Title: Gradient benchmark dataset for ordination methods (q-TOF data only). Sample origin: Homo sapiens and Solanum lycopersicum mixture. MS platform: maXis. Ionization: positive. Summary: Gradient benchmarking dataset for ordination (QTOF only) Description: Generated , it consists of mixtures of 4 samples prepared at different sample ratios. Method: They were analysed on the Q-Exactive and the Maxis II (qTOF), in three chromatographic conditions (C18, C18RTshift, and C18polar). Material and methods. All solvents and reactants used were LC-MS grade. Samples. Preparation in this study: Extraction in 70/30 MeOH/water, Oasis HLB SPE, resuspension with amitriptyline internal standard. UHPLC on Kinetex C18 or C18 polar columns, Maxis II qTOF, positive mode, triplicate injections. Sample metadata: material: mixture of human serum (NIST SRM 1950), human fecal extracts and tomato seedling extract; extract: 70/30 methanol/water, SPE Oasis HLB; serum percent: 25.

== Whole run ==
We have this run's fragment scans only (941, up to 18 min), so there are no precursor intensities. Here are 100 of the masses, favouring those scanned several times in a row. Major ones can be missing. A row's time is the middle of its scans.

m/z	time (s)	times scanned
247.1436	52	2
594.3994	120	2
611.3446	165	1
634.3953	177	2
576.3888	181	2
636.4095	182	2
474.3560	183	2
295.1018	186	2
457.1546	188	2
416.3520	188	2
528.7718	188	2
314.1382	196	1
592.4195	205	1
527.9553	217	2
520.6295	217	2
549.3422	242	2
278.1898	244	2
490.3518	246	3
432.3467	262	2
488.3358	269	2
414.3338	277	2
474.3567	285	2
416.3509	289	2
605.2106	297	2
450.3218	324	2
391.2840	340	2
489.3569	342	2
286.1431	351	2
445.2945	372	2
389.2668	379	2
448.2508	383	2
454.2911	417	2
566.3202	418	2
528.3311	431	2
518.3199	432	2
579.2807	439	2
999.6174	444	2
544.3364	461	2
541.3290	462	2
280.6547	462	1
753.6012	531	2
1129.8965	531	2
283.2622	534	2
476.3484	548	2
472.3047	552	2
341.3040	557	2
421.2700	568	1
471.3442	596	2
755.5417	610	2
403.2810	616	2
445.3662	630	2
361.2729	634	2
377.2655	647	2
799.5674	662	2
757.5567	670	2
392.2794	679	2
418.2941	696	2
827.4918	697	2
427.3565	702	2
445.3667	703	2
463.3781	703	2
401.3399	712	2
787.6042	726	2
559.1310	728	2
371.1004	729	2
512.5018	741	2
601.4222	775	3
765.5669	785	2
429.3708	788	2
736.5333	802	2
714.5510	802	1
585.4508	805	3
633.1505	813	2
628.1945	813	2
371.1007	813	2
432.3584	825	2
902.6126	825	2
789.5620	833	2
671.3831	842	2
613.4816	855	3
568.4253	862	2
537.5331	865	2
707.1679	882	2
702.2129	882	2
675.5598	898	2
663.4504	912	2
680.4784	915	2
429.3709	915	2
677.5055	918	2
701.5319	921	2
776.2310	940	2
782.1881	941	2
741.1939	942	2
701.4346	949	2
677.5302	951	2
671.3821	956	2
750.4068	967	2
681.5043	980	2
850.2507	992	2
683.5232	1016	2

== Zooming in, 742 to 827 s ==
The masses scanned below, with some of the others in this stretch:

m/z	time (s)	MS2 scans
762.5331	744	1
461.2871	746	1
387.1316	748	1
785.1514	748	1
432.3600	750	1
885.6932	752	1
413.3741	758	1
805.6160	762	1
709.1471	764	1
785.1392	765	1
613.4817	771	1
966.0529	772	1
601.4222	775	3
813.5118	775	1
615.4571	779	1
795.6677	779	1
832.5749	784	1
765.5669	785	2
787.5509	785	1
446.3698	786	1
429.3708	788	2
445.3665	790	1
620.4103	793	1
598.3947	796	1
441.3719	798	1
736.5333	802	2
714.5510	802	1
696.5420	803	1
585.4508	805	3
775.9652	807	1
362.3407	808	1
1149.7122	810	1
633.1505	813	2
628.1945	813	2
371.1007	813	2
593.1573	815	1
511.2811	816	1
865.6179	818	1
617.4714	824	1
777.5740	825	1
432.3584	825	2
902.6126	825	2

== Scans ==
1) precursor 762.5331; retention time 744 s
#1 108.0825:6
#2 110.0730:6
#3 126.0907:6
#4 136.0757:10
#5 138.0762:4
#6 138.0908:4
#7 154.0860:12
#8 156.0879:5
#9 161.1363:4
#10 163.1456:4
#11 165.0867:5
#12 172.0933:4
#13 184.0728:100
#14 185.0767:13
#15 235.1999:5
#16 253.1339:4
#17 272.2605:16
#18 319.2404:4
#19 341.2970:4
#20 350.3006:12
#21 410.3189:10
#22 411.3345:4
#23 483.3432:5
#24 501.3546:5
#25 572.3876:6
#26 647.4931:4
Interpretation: Small ions: 154.0860 C8H12NO2+, 136.0757 C8H10NO+.

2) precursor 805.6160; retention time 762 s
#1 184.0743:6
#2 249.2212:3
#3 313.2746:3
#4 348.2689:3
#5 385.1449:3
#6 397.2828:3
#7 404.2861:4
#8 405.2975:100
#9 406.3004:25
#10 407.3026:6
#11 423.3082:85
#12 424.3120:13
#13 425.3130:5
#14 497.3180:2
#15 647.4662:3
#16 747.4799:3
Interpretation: Ion formula probably C46H86NaO9+. This ion alone may not settle the call.

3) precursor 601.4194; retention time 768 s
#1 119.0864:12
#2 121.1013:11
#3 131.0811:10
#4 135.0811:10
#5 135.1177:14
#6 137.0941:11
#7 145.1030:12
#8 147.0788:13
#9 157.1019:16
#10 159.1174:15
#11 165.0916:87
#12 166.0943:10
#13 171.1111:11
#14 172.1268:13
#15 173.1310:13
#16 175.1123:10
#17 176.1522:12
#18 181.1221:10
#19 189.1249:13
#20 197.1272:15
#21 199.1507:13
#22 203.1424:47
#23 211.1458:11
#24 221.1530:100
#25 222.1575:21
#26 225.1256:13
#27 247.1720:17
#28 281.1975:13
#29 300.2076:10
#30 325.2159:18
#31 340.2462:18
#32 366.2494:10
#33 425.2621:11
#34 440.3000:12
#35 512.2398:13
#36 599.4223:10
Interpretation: Small ions: 131.0811 C5H11N2O2+, 121.1013 C9H13+.

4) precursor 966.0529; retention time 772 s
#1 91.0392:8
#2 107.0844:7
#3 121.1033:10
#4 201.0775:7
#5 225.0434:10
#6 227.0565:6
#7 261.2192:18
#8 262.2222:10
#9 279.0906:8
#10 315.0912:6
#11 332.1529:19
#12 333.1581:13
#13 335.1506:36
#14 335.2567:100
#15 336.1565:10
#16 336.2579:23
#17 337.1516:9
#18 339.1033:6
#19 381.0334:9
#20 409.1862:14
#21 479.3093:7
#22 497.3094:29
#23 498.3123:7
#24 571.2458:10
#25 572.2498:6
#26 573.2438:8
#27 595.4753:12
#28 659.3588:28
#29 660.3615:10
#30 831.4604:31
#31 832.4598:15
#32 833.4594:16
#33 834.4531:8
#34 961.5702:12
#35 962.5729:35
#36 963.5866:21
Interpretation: Small ions: 91.0392 C3H7O3+.

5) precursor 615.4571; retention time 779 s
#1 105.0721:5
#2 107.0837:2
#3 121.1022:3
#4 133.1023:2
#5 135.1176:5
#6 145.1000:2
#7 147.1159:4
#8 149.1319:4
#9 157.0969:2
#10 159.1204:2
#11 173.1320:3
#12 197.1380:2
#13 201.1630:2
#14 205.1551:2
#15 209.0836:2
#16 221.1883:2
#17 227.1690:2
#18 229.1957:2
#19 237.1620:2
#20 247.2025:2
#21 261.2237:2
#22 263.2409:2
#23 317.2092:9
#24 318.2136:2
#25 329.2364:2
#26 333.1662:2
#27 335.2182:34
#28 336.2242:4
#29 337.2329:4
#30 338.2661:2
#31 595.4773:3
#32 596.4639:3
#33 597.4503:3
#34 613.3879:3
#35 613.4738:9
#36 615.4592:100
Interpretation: Ion formula probably C36H64NaO6+.
Peak assignments:
- 615.4592 C36H64NaO6+ (precursor)
- 597.4503 C36H62NaO5+ loss of H2O
- 337.2329 C18H34NaO4+
- 335.2182 C18H32NaO4+
- 333.1662 C17H26NaO5+
- 247.2025 C15H28NaO+
- 229.1957 C17H25+
- 205.1551 C12H22NaO+
- 201.1630 C15H21+
- 173.1320 C13H17+
- 149.1319 C11H17+
- 147.1159 C11H15+
- 145.1000 C11H13+

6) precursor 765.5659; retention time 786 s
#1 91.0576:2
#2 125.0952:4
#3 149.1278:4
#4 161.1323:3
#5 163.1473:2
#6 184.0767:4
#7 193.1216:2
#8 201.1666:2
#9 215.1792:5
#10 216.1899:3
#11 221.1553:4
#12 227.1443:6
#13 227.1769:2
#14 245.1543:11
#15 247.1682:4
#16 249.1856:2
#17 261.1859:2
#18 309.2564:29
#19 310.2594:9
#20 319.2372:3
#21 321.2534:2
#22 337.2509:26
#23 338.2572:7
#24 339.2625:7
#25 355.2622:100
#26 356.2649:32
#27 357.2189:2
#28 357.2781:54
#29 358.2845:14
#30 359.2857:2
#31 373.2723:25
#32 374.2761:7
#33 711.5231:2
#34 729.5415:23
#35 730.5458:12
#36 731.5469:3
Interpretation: Ion formula probably C48H77O7+.
Ranked candidates for C48H76O7 [M+H]+:
- CC(CCC(=O)OC1CCC2(C)C(CCC3C2CC(O)C2(C)C(C(C)CCC(=O)O)CCC32)C1)C1CCC2C3CCC4CC(O)CCC4(C)C3CC(=O)C12C, p=0.16
- none of these, p=0.84
Peak assignments:
- 729.5415 C48H73O5+ loss of 2 H2O
- 373.2723 C24H37O3+
- 358.2845 C24H38O2+•
- 357.2781 C24H37O2+
- 355.2622 C24H35O2+
- 337.2509 C24H33O+
- 309.2564 C23H33+
- 247.1682 C16H23O2+
- 245.1543 C16H21O2+
- 215.1792 C16H23+

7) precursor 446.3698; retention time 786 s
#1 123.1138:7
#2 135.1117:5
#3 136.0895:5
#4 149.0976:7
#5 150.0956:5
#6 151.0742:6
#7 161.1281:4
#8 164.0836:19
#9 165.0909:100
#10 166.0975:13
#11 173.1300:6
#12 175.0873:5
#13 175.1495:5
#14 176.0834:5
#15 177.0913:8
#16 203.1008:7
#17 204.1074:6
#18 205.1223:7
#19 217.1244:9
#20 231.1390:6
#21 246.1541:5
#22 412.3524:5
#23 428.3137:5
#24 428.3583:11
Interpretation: Composition C29H49O3+; not identified further. Class: Prenol lipids. What was isolated is the M+1 isotope of that ion.

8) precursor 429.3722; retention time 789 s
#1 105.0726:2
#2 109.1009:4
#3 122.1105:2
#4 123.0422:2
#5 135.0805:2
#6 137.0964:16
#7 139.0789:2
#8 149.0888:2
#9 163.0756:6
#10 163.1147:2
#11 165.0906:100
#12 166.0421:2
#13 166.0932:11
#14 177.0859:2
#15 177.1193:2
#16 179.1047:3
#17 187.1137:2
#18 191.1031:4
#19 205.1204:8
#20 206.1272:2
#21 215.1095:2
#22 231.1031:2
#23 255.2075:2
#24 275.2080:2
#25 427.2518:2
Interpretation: Ion formula probably C29H49O2+. This scan alone may not settle the call.
Peak assignments:
- 165.0906 C10H13O2+
- 163.0756 C10H11O2+
- 137.0964 C9H13O+

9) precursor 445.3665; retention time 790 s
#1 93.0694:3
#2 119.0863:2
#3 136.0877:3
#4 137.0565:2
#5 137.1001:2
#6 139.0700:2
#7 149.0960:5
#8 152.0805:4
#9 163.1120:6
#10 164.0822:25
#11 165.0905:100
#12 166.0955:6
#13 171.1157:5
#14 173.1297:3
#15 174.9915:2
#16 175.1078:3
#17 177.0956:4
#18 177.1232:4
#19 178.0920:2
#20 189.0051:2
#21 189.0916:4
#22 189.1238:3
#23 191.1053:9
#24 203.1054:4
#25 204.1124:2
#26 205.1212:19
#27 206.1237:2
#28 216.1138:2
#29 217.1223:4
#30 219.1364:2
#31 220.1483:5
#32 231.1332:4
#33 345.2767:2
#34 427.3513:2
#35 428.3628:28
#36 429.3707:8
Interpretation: Ion C29H49O3+, likely [M+H]+ of C29H48O3; structure open. Class: Prenol lipids.
Ranked candidates for C29H48O3 [M+H]+:
- Cc1c(C)c2c(c(C)c1O)CC(=O)C(C)(CCCC(C)CCCC(C)CCCC(C)C)O2, p=0.17
- Cc1c(C)c2c(c(C)c1O)CCC(C)(CCCC(C)CCCC(C)CCCC1(C)CO1)O2 (in silico), p=0.06
- none of these, p=0.77
Peak assignments:
- 428.3628 C29H48O2+•
- 217.1223 C14H17O2+
- 205.1212 C13H17O2+
- 191.1053 C12H15O2+
- 171.1157 C13H15+
- 165.0905 C10H13O2+
- 164.0822 C10H12O2+•
- 163.1120 C11H15O+
- 149.0960 C10H13O+

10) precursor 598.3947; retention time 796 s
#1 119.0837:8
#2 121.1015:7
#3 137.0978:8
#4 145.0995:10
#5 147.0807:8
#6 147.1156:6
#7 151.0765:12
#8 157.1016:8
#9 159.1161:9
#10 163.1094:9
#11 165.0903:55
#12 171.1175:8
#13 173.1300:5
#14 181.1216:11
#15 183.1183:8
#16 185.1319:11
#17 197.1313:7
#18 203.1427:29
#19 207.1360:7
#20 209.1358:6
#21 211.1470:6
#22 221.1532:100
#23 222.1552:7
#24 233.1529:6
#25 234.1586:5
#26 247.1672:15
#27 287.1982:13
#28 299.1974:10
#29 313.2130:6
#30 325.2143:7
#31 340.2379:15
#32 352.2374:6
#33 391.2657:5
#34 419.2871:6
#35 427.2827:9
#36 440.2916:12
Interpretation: Small ions: 159.1161 C12H15+, 157.1016 C12H13+, 121.1015 C9H13+.

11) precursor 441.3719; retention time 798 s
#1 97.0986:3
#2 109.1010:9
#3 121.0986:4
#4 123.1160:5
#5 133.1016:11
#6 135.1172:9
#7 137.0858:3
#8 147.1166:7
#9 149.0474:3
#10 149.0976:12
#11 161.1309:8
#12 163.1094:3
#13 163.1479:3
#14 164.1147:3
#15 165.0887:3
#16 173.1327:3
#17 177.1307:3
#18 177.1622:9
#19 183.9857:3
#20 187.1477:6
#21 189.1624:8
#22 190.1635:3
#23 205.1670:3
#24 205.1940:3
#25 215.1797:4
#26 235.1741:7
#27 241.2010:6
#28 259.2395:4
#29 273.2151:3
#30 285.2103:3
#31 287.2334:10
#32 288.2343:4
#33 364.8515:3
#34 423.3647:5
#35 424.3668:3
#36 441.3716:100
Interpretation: Ion C30H49O2+, likely [M+H]+ of C30H48O2; structure open.

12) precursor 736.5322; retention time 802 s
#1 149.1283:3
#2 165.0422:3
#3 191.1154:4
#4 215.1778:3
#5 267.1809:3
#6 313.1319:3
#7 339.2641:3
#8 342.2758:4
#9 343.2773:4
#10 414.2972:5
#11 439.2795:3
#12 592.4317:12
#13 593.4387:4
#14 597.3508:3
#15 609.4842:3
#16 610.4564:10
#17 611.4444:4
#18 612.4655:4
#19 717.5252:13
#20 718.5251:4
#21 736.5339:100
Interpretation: Composition C40H75NNaO9+; not identified further. Class: Sphingolipids. This ion alone may not settle the call.
Peak assignments:
- 736.5339 C40H75NNaO9+ (precursor)
- 414.2972 C24H41NNaO3+
- 342.2758 C21H37NNaO+
- 339.2641 C22H36NaO+
- 267.1809 C12H27O6+
- 215.1778 C16H23+
- 165.0422 C8H7NO3+•

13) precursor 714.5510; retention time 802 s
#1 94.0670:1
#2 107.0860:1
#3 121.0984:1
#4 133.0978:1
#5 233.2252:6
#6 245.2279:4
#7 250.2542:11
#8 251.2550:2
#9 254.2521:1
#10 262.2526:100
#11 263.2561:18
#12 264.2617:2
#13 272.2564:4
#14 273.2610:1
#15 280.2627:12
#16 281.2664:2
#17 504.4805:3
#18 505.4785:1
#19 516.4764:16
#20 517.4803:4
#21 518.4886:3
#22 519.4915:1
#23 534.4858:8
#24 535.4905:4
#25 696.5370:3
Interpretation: Ion C40H76NO9+, likely [M+H]+ of C40H75NO9; structure open. Class: Sphingolipids.
Peak assignments:
- 534.4858 C34H64NO3+ loss of C6H12O6
- 516.4764 C34H62NO2+ loss of C6H14O7
- 280.2627 C18H34NO+
- 272.2564 C16H34NO2+
- 262.2526 C18H32N+
- 233.2252 C17H29+

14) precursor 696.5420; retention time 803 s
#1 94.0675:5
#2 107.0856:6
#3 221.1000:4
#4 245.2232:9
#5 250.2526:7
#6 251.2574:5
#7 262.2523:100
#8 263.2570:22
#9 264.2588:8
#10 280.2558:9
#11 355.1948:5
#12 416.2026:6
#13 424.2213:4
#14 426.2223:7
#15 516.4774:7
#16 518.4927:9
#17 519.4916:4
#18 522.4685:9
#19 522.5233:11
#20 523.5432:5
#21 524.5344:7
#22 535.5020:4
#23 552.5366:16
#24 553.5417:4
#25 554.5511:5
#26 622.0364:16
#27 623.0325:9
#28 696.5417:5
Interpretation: Elutes with scan 13, and together they fit one molecule, C40H75NO9, as [M+H]+ there and [M+H-H2O]+ here. That would make the ion C40H74NO8+.
Peak assignments:
- 696.5417 C40H74NO8+ (precursor)
- 552.5366 C35H70NO3+ loss of C5H4O5
- 523.5432 C35H71O2+ loss of C5H3NO6
- 522.5233 C34H68NO2+ loss of C6H6O6
- 519.4916 C38H63+
- 518.4927 C34H64NO2+ loss of C6H10O6
- 516.4774 C34H62NO2+ loss of C6H12O6
- 262.2523 C18H32N+
- 250.2526 C17H32N+
- 107.0856 C8H11+

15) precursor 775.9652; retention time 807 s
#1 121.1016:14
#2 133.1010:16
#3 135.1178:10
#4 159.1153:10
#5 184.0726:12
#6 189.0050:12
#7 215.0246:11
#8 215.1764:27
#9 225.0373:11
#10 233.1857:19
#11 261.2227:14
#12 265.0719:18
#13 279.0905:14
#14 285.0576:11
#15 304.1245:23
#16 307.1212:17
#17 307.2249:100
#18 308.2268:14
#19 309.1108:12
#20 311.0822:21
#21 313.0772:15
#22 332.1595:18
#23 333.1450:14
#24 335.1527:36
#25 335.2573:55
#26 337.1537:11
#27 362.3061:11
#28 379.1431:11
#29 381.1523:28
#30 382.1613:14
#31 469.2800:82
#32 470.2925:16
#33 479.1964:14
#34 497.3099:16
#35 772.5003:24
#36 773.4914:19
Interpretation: Small ions: 133.1010 C10H13+, 121.1016 C9H13+.

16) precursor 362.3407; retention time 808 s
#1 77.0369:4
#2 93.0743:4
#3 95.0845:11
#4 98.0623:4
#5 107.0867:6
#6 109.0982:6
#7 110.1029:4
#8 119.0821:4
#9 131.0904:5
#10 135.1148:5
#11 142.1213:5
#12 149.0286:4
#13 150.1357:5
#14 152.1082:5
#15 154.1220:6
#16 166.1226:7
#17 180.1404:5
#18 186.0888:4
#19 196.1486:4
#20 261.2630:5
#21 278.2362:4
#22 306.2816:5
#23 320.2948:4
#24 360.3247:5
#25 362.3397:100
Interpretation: Ion formula probably C24H44NO+.

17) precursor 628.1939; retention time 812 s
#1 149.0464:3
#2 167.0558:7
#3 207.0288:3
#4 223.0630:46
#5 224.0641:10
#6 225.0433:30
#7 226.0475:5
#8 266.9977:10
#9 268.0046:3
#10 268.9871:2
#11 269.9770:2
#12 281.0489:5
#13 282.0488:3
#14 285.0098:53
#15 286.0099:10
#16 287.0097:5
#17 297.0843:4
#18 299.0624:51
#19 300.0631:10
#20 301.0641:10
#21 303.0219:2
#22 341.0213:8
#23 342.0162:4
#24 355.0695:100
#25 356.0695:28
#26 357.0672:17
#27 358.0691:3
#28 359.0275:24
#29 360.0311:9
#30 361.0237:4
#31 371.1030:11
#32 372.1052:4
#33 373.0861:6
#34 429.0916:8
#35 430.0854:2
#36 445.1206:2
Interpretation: Reads as siloxane background ion.

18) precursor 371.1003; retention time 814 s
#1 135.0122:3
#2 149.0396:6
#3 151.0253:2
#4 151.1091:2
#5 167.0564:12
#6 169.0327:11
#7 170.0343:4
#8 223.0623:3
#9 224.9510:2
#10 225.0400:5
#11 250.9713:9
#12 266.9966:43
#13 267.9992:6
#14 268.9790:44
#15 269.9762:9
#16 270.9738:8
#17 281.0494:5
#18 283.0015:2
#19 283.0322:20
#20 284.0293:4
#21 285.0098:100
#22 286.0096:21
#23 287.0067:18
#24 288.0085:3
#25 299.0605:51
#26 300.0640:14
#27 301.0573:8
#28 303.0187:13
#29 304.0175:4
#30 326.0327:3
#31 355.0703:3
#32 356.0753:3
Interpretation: Reads as siloxane background ion.

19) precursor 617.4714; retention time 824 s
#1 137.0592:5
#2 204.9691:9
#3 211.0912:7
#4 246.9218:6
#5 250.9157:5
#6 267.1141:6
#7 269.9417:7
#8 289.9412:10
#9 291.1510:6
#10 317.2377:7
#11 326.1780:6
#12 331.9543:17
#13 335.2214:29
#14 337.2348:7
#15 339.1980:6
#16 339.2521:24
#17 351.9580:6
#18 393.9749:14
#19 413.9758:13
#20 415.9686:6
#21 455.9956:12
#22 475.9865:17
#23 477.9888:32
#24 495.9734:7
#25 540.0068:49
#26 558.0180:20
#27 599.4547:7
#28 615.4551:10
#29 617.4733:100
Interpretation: Ion formula probably C36H66NaO6+. This scan alone may not settle the call. Some main peaks are unassigned, so the spectrum may be mixed.

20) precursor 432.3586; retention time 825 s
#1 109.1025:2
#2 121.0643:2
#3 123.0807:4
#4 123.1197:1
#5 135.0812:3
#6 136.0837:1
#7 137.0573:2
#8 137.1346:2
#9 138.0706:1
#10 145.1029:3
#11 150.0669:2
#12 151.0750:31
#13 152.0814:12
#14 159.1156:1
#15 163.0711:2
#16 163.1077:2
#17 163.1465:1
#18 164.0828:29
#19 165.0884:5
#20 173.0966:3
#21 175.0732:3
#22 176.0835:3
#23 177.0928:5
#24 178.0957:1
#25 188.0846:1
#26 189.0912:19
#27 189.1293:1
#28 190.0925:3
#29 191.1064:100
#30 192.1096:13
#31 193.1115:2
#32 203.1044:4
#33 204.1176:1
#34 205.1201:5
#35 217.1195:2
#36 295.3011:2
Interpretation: Ranked ion formulas (unconfirmed): C24H51NO3P+, score 0.10.

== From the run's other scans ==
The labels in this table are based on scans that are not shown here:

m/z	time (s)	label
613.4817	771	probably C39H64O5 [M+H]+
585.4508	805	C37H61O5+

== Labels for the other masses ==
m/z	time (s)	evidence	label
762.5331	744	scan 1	unknown
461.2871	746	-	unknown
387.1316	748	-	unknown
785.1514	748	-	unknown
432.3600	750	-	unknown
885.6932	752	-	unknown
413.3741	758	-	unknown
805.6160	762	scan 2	tentatively C46H86NaO9+
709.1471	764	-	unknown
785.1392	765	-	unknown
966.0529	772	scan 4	unknown
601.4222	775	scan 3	unknown
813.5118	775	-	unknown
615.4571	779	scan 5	tentatively C36H64NaO6+
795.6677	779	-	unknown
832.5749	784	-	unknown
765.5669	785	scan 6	tentatively C48H77O7+
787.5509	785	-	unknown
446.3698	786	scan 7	perhaps an isotope peak of C29H49O3+
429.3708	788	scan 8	tentatively C29H49O2+
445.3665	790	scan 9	probably C29H48O3 [M+H]+
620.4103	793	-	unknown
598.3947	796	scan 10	unknown
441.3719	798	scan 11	probably C30H48O2 [M+H]+
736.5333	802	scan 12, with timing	probably [M+Na]+ of the molecule that gives 714.5510 (C40H75NO9)
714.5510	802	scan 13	probably C40H75NO9 [M+H]+
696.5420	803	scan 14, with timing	probably [M+H-H2O]+ of the molecule that gives 714.5510 (C40H75NO9)
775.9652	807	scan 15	unknown
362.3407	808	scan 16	tentatively C24H44NO+
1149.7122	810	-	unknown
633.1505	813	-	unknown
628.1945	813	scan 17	probably a siloxane background ion
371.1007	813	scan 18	probably a siloxane background ion
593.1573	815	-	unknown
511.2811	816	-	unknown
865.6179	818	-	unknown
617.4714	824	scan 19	tentatively C36H66NaO6+ (the spectrum may be mixed)
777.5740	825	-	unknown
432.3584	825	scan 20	unknown
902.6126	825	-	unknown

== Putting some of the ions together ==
- At 802 s, 3 masses probably come from one molecule, C40H75NO9: 714.5510 [M+H]+, 736.5333 [M+Na]+ and 696.5420 [M+H-H2O]+.